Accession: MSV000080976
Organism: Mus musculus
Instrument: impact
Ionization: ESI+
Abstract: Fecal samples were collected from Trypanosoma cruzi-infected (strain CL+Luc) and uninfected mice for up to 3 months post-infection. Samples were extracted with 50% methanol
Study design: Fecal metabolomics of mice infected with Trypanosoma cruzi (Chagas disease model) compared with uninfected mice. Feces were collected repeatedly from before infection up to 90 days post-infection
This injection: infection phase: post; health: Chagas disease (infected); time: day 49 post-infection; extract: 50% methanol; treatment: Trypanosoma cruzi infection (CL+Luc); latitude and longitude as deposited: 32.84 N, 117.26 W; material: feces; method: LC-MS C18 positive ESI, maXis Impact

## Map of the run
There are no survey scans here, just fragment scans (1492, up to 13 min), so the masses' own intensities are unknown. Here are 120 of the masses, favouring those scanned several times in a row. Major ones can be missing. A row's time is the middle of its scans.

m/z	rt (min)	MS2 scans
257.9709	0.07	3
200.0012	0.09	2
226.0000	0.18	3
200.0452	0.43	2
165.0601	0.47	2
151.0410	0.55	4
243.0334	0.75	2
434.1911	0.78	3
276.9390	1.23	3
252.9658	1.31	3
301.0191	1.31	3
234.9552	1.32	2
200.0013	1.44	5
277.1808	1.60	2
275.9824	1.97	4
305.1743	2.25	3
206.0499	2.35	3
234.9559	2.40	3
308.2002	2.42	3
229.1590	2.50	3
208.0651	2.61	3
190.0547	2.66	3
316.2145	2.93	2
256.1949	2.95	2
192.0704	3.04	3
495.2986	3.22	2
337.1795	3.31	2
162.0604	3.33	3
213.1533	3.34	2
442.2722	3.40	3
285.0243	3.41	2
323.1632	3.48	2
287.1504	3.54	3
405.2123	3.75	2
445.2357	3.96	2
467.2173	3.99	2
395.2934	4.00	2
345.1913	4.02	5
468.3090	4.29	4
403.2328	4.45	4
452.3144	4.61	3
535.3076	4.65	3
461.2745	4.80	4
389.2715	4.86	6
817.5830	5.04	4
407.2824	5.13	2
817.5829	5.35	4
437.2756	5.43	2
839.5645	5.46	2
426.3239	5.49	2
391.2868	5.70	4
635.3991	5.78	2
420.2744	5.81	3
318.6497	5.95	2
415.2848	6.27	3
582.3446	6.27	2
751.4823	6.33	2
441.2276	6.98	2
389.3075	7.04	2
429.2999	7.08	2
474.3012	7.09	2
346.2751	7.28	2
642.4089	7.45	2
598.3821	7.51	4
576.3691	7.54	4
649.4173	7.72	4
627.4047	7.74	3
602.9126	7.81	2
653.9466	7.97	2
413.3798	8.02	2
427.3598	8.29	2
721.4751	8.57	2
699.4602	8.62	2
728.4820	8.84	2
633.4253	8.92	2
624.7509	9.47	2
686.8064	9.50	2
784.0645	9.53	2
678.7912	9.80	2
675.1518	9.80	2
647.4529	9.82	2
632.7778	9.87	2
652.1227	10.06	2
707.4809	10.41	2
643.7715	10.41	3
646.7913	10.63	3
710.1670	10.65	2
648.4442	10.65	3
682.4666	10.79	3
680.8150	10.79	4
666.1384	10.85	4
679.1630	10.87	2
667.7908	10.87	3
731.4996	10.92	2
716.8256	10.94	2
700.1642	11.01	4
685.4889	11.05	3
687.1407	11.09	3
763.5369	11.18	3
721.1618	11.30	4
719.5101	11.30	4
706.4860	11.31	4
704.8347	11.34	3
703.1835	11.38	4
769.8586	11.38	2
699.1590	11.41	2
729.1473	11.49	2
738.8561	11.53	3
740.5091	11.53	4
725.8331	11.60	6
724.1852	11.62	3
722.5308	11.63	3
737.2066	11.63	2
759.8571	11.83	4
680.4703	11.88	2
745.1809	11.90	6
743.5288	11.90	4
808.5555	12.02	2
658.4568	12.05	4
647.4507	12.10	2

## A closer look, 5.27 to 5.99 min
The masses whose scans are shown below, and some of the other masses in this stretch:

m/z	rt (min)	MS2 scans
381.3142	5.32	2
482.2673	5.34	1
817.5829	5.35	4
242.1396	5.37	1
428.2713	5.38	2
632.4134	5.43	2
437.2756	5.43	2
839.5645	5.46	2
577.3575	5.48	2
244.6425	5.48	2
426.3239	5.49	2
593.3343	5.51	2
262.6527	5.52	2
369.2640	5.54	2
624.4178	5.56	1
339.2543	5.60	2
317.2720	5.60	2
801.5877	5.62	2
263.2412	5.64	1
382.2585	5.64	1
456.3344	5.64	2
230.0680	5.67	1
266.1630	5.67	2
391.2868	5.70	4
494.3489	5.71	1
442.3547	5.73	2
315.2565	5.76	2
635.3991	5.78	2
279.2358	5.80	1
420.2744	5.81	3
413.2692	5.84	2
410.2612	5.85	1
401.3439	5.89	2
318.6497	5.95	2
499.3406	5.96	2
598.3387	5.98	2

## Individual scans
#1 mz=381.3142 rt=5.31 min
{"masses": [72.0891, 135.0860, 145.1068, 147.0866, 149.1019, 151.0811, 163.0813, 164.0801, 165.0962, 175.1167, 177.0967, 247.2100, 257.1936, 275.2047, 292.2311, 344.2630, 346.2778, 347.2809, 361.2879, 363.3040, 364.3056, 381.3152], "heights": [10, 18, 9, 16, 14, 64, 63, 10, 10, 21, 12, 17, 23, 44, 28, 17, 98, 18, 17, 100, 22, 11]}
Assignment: Ion formula probably C22H41N2O3+. Much of the strong signal is not assigned to this ion.

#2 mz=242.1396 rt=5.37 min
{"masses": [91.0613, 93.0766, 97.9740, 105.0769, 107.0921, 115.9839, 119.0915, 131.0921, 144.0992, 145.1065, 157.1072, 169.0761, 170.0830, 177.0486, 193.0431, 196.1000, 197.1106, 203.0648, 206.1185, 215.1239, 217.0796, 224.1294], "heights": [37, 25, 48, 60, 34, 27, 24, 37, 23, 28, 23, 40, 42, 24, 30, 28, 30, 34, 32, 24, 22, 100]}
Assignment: Ion formula probably C12H20NO4+. A better scan would help confirm this. Much of the strong signal is not assigned to this ion.

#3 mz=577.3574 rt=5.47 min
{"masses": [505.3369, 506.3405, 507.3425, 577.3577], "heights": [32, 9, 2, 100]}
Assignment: C27H54NaO11+; most likely C27H54O11 as [M+Na]+. No structure assigned. Confidence 0.86. Class: Organooxygen compounds. This ion alone may not settle the call.

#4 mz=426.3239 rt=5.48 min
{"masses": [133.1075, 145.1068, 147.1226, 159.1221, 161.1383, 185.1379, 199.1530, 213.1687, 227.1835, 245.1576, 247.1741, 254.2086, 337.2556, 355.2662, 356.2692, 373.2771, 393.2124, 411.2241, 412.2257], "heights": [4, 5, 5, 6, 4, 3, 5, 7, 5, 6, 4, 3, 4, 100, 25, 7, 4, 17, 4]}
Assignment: Likely cholic acid, CC(CCC(=O)O)C1CCC2C3C(O)CC4CC(O)CCC4(C)C3CC(O)C12C or a close isomer (C24H40O5, [M+NH4]+). Confidence 0.71. Class: Steroids and steroid derivatives. A better scan would help confirm this.
Annotated peaks:
  373.2771 = C24H37O3+
  355.2662 = C24H35O2+
  337.2556 = C24H33O+
Chance of each structure for C24H40O5 [M+NH4]+:
  cholic acid, CC(CCC(=O)O)C1CCC2C3C(O)CC4CC(O)CCC4(C)C3CC(O)C12C: 0.09
  1,3,12-Trihydroxycholan-24-oic acid, CC(CCC(=O)O)C1CCC2C3CCC4CC(O)CC(O)C4(C)C3CC(O)C12C: 0.05
  CC(CCC(=O)O)C1CC(O)C2C3CCC4CC(O)CCC4(C)C3C(O)CC12C: 0.03
  other: 0.83

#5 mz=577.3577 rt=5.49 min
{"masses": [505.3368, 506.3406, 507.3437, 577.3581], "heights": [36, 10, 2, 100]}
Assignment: C27H54NaO11+; most likely C27H54O11 as [M+Na]+. No structure assigned. Confidence 0.84. Class: Organooxygen compounds. This ion alone may not settle the call.

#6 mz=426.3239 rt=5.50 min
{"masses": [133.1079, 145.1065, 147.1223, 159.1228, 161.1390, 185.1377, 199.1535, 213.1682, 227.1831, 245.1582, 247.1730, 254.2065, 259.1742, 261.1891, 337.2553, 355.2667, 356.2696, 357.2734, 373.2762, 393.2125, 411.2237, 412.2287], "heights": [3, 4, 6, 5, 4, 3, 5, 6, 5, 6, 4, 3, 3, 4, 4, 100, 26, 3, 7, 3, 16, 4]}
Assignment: Likely cholic acid, CC(CCC(=O)O)C1CCC2C3C(O)CC4CC(O)CCC4(C)C3CC(O)C12C or a close isomer (C24H40O5, [M+NH4]+). Confidence 0.72. Class: Steroids and steroid derivatives. A better scan would help confirm this.
Annotated peaks:
  373.2762 = C24H37O3+
  355.2667 = C24H35O2+
Chance of each structure for C24H40O5 [M+NH4]+:
  cholic acid, CC(CCC(=O)O)C1CCC2C3C(O)CC4CC(O)CCC4(C)C3CC(O)C12C: 0.10
  1,3,12-Trihydroxycholan-24-oic acid, CC(CCC(=O)O)C1CCC2C3CCC4CC(O)CC(O)C4(C)C3CC(O)C12C: 0.05
  CC(CCC(=O)O)C1CC(O)C2C3CCC4CC(O)CCC4(C)C3C(O)CC12C: 0.03
  other: 0.82

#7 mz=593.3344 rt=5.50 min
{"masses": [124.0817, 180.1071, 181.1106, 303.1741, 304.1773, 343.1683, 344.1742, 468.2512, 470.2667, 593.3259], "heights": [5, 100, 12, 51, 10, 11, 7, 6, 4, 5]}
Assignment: Appears at about the same time as scan 3, and the two masses fit one molecule, C27H54O11, as [M+Na]+ there and [M+K]+ here. Going by this scan only: Ion formula C33H45N4O6+; adduct and structure open.

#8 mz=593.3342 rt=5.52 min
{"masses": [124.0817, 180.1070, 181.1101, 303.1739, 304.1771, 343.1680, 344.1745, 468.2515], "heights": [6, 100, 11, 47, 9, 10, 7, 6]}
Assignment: Appears at about the same time as scan 3, and together they fit one molecule, C27H54O11, as [M+Na]+ there and [M+K]+ here. From this scan alone: Ion formula C33H45N4O6+; adduct and structure open.

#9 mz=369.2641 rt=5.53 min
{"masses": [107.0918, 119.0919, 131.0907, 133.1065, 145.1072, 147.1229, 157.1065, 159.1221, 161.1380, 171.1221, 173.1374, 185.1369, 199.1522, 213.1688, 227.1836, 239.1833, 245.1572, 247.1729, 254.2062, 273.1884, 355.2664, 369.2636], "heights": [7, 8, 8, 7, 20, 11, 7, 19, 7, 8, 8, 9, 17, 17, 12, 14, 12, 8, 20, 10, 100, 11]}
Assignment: Ion formula probably C21H37O5+. This ion alone may not settle the call. Much of the strong signal is not assigned to this ion.

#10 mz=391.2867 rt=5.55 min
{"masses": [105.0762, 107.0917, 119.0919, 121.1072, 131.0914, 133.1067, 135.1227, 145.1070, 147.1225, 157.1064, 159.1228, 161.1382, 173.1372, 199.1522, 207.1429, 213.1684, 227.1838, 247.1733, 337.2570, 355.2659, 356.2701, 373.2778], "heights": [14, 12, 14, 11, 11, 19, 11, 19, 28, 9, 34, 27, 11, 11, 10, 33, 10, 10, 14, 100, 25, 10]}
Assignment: Ion formula C24H39O4+; adduct and structure open. A better scan would help confirm this. Much of the strong signal is not assigned to this ion.

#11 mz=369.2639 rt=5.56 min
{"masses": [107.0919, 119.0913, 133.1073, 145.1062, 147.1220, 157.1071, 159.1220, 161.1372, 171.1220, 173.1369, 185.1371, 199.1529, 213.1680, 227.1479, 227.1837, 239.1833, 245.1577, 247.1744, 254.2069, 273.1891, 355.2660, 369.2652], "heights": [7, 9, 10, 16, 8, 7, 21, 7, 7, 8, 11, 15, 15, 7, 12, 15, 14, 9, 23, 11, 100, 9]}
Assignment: Ion formula probably C21H37O5+. This ion alone may not settle the call. Much of the strong signal is not assigned to this ion.

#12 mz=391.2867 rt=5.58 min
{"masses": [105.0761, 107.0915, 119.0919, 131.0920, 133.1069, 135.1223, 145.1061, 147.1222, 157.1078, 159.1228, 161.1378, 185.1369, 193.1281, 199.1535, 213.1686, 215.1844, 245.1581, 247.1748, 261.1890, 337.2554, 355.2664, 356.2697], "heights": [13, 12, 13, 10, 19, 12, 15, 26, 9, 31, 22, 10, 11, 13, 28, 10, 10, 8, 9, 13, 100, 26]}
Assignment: Ion formula C24H39O4+; adduct and structure open. A better scan would help confirm this. Much of the strong signal is not assigned to this ion.

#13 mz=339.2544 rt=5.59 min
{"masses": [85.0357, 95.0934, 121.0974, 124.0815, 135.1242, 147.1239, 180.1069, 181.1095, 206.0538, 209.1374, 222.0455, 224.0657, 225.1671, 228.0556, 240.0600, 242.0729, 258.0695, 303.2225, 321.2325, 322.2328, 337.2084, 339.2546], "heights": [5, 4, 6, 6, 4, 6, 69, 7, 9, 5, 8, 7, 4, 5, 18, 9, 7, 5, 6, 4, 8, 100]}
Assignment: Ion formula C18H36NaO4+; adduct and structure open. This ion alone may not settle the call.

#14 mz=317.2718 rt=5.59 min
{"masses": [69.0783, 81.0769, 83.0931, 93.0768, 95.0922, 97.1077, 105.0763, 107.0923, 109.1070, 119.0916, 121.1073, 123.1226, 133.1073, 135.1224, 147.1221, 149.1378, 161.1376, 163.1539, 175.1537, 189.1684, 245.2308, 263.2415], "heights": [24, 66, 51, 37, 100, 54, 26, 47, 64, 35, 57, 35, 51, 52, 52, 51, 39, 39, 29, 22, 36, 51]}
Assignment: C18H37O4+; most likely C18H36O4 as [M+H]+. No structure assigned. Much of the strong signal is not assigned to this ion.

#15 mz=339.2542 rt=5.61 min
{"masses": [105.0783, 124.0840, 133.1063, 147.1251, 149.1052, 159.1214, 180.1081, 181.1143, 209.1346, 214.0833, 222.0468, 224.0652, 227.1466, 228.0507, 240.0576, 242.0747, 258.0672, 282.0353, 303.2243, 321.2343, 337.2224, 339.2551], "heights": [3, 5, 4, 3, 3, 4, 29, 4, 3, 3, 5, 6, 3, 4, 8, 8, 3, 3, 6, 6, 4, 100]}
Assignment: Elutes with scan 14, and the two masses fit one molecule, C18H36O4, as [M+H]+ there and [M+Na]+ here. So this ion is probably C18H36NaO4+.

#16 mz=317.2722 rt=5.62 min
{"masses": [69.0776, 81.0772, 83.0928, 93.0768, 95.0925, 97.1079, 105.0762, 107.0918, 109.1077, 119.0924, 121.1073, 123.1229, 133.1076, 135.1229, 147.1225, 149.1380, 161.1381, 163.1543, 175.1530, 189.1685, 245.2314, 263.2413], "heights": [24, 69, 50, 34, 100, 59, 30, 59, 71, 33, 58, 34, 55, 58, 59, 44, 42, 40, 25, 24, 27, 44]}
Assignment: C18H37O4+; most likely C18H36O4 as [M+H]+. No structure assigned. Much of the strong signal is not assigned to this ion.

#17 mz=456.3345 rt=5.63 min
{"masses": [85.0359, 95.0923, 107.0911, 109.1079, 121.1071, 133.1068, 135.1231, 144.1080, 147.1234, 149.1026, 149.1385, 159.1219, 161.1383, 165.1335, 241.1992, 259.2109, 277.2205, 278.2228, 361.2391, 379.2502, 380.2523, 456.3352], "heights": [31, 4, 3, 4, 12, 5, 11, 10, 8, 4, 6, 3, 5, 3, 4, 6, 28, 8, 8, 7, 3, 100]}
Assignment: Ion formula probably C25H46NO6+.

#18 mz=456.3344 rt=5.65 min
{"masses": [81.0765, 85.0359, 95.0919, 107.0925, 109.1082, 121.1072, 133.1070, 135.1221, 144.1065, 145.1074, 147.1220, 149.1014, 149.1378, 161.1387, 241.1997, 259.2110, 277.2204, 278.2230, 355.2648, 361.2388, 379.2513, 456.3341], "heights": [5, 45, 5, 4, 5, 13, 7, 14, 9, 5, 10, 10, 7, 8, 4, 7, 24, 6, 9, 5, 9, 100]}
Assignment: Ion formula probably C25H46NO6+.

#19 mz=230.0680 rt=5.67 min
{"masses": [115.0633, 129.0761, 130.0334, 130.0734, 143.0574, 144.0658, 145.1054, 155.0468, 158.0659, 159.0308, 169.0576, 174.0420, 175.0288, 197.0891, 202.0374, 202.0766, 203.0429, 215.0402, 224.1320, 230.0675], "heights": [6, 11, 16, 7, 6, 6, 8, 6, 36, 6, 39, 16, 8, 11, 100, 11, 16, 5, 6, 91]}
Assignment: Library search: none. Ranked ion formulas (unconfirmed): C10H16NOS2+, score 0.29. Mass differences fit C2H4 to 202.0374.

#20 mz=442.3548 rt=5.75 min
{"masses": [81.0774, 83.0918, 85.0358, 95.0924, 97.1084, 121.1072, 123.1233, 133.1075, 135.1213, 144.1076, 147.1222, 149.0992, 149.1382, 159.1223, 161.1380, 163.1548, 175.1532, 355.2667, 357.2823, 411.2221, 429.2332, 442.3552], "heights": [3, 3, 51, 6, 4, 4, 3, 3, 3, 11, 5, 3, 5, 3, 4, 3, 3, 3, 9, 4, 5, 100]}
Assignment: Ion formula probably C25H48NO5+.

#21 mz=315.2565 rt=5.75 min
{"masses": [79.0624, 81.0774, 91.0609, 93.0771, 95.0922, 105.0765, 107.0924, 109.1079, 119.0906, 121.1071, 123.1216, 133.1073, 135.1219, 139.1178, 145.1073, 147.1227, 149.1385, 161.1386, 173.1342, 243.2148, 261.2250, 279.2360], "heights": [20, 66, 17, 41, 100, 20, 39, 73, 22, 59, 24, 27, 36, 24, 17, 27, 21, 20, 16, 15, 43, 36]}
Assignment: Ion formula C18H35O4+; adduct and structure open. This ion alone may not settle the call. Much of the strong signal is not assigned to this ion.

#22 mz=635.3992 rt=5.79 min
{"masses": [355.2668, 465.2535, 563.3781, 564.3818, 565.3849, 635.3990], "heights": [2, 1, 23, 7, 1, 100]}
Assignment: C30H60NaO12+; most likely C30H60O12 as [M+Na]+. No structure assigned. This ion alone may not settle the call. Confidence 0.77.

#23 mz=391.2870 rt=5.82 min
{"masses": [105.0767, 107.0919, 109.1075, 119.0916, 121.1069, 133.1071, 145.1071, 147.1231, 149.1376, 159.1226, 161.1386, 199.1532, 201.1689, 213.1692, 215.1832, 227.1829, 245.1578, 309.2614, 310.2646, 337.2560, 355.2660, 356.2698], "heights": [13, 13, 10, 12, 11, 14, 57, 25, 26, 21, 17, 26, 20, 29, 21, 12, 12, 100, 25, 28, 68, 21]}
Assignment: Ion formula C24H39O4+; adduct and structure open. A better scan would help confirm this. Much of the strong signal is not assigned to this ion.

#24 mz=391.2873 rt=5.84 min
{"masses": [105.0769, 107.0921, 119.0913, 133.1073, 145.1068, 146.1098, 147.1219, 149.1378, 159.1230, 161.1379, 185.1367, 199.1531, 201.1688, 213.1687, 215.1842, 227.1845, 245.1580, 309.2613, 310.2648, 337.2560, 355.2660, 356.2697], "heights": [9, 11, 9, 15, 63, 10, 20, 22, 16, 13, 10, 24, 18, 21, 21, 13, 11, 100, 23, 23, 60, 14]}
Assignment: Ion formula C24H39O4+; adduct and structure open. A better scan would help confirm this. Much of the strong signal is not assigned to this ion.

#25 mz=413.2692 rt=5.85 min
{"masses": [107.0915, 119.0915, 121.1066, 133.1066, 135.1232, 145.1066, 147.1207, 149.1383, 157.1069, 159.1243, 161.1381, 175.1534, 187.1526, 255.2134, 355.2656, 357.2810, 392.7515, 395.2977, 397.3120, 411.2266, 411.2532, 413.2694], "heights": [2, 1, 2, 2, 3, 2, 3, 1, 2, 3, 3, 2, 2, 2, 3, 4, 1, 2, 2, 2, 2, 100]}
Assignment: Ion formula C24H38NaO4+; adduct and structure open. A better scan would help confirm this.

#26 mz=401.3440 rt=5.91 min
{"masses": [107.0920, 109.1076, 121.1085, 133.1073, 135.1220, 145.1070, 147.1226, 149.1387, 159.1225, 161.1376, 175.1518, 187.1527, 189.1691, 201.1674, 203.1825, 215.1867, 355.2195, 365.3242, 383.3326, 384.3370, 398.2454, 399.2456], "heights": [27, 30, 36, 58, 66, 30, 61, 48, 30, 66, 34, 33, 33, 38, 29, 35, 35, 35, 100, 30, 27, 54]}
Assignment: Ion formula C27H45O2+; adduct and structure open. Much of the strong signal is not assigned to this ion.

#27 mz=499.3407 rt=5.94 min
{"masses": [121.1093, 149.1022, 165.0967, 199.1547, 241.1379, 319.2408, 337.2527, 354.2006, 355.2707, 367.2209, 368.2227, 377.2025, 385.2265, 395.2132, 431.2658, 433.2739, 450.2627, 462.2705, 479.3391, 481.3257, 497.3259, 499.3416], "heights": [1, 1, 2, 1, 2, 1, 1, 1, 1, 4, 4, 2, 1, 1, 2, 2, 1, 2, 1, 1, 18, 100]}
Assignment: Ion formula probably C29H48NaO5+. A better scan would help confirm this.

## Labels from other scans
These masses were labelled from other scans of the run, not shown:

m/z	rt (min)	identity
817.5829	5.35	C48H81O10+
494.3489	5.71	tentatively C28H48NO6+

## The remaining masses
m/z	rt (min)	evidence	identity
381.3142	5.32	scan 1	tentatively C22H41N2O3+ (the spectrum may be mixed)
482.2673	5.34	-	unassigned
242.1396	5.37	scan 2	tentatively C12H20NO4+ (the spectrum may be mixed)
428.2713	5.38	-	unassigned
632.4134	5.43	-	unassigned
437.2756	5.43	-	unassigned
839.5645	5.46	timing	probably [2M+Na]+ of the molecule that gives 426.3239 (likely cholic acid or an isomer)
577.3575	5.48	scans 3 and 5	probably C27H54O11 [M+Na]+
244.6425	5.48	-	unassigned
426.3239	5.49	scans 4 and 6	likely cholic acid or an isomer, C24H40O5 [M+NH4]+
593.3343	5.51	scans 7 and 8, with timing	probably C33H45N4O6+, though it may just be [M+K]+ of the molecule that gives 577.3575 (C27H54O11)
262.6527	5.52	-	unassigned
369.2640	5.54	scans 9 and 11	tentatively C21H37O5+ (the spectrum may be mixed)
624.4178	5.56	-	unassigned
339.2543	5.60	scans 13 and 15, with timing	probably [M+Na]+ of the molecule that gives 317.2720 (C18H36O4)
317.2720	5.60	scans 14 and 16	probably C18H36O4 [M+H]+ (the spectrum may be mixed)
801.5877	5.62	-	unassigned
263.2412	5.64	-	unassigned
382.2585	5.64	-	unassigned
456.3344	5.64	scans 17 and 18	tentatively C25H46NO6+
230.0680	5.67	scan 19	unassigned
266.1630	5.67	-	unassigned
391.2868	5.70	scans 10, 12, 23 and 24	probably C24H39O4+ (the spectrum may be mixed)
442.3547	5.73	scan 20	tentatively C25H48NO5+
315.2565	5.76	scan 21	probably C18H35O4+ (the spectrum may be mixed)
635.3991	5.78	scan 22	probably C30H60O12 [M+Na]+
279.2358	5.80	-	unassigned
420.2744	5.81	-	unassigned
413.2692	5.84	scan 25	probably C24H38NaO4+
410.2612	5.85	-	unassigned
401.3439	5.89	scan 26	probably C27H45O2+ (the spectrum may be mixed)
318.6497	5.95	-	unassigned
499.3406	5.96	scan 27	tentatively C29H48NaO5+
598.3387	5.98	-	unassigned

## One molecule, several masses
- At 5.49 min, 2 masses probably come from one molecule, likely cholic acid or an isomer (C24H40O5): 426.3239 [M+NH4]+ and 839.5645 [2M+Na]+.
- At 5.60 min, 2 masses probably come from one molecule, C18H36O4: 317.2720 [M+H]+ and 339.2543 [M+Na]+.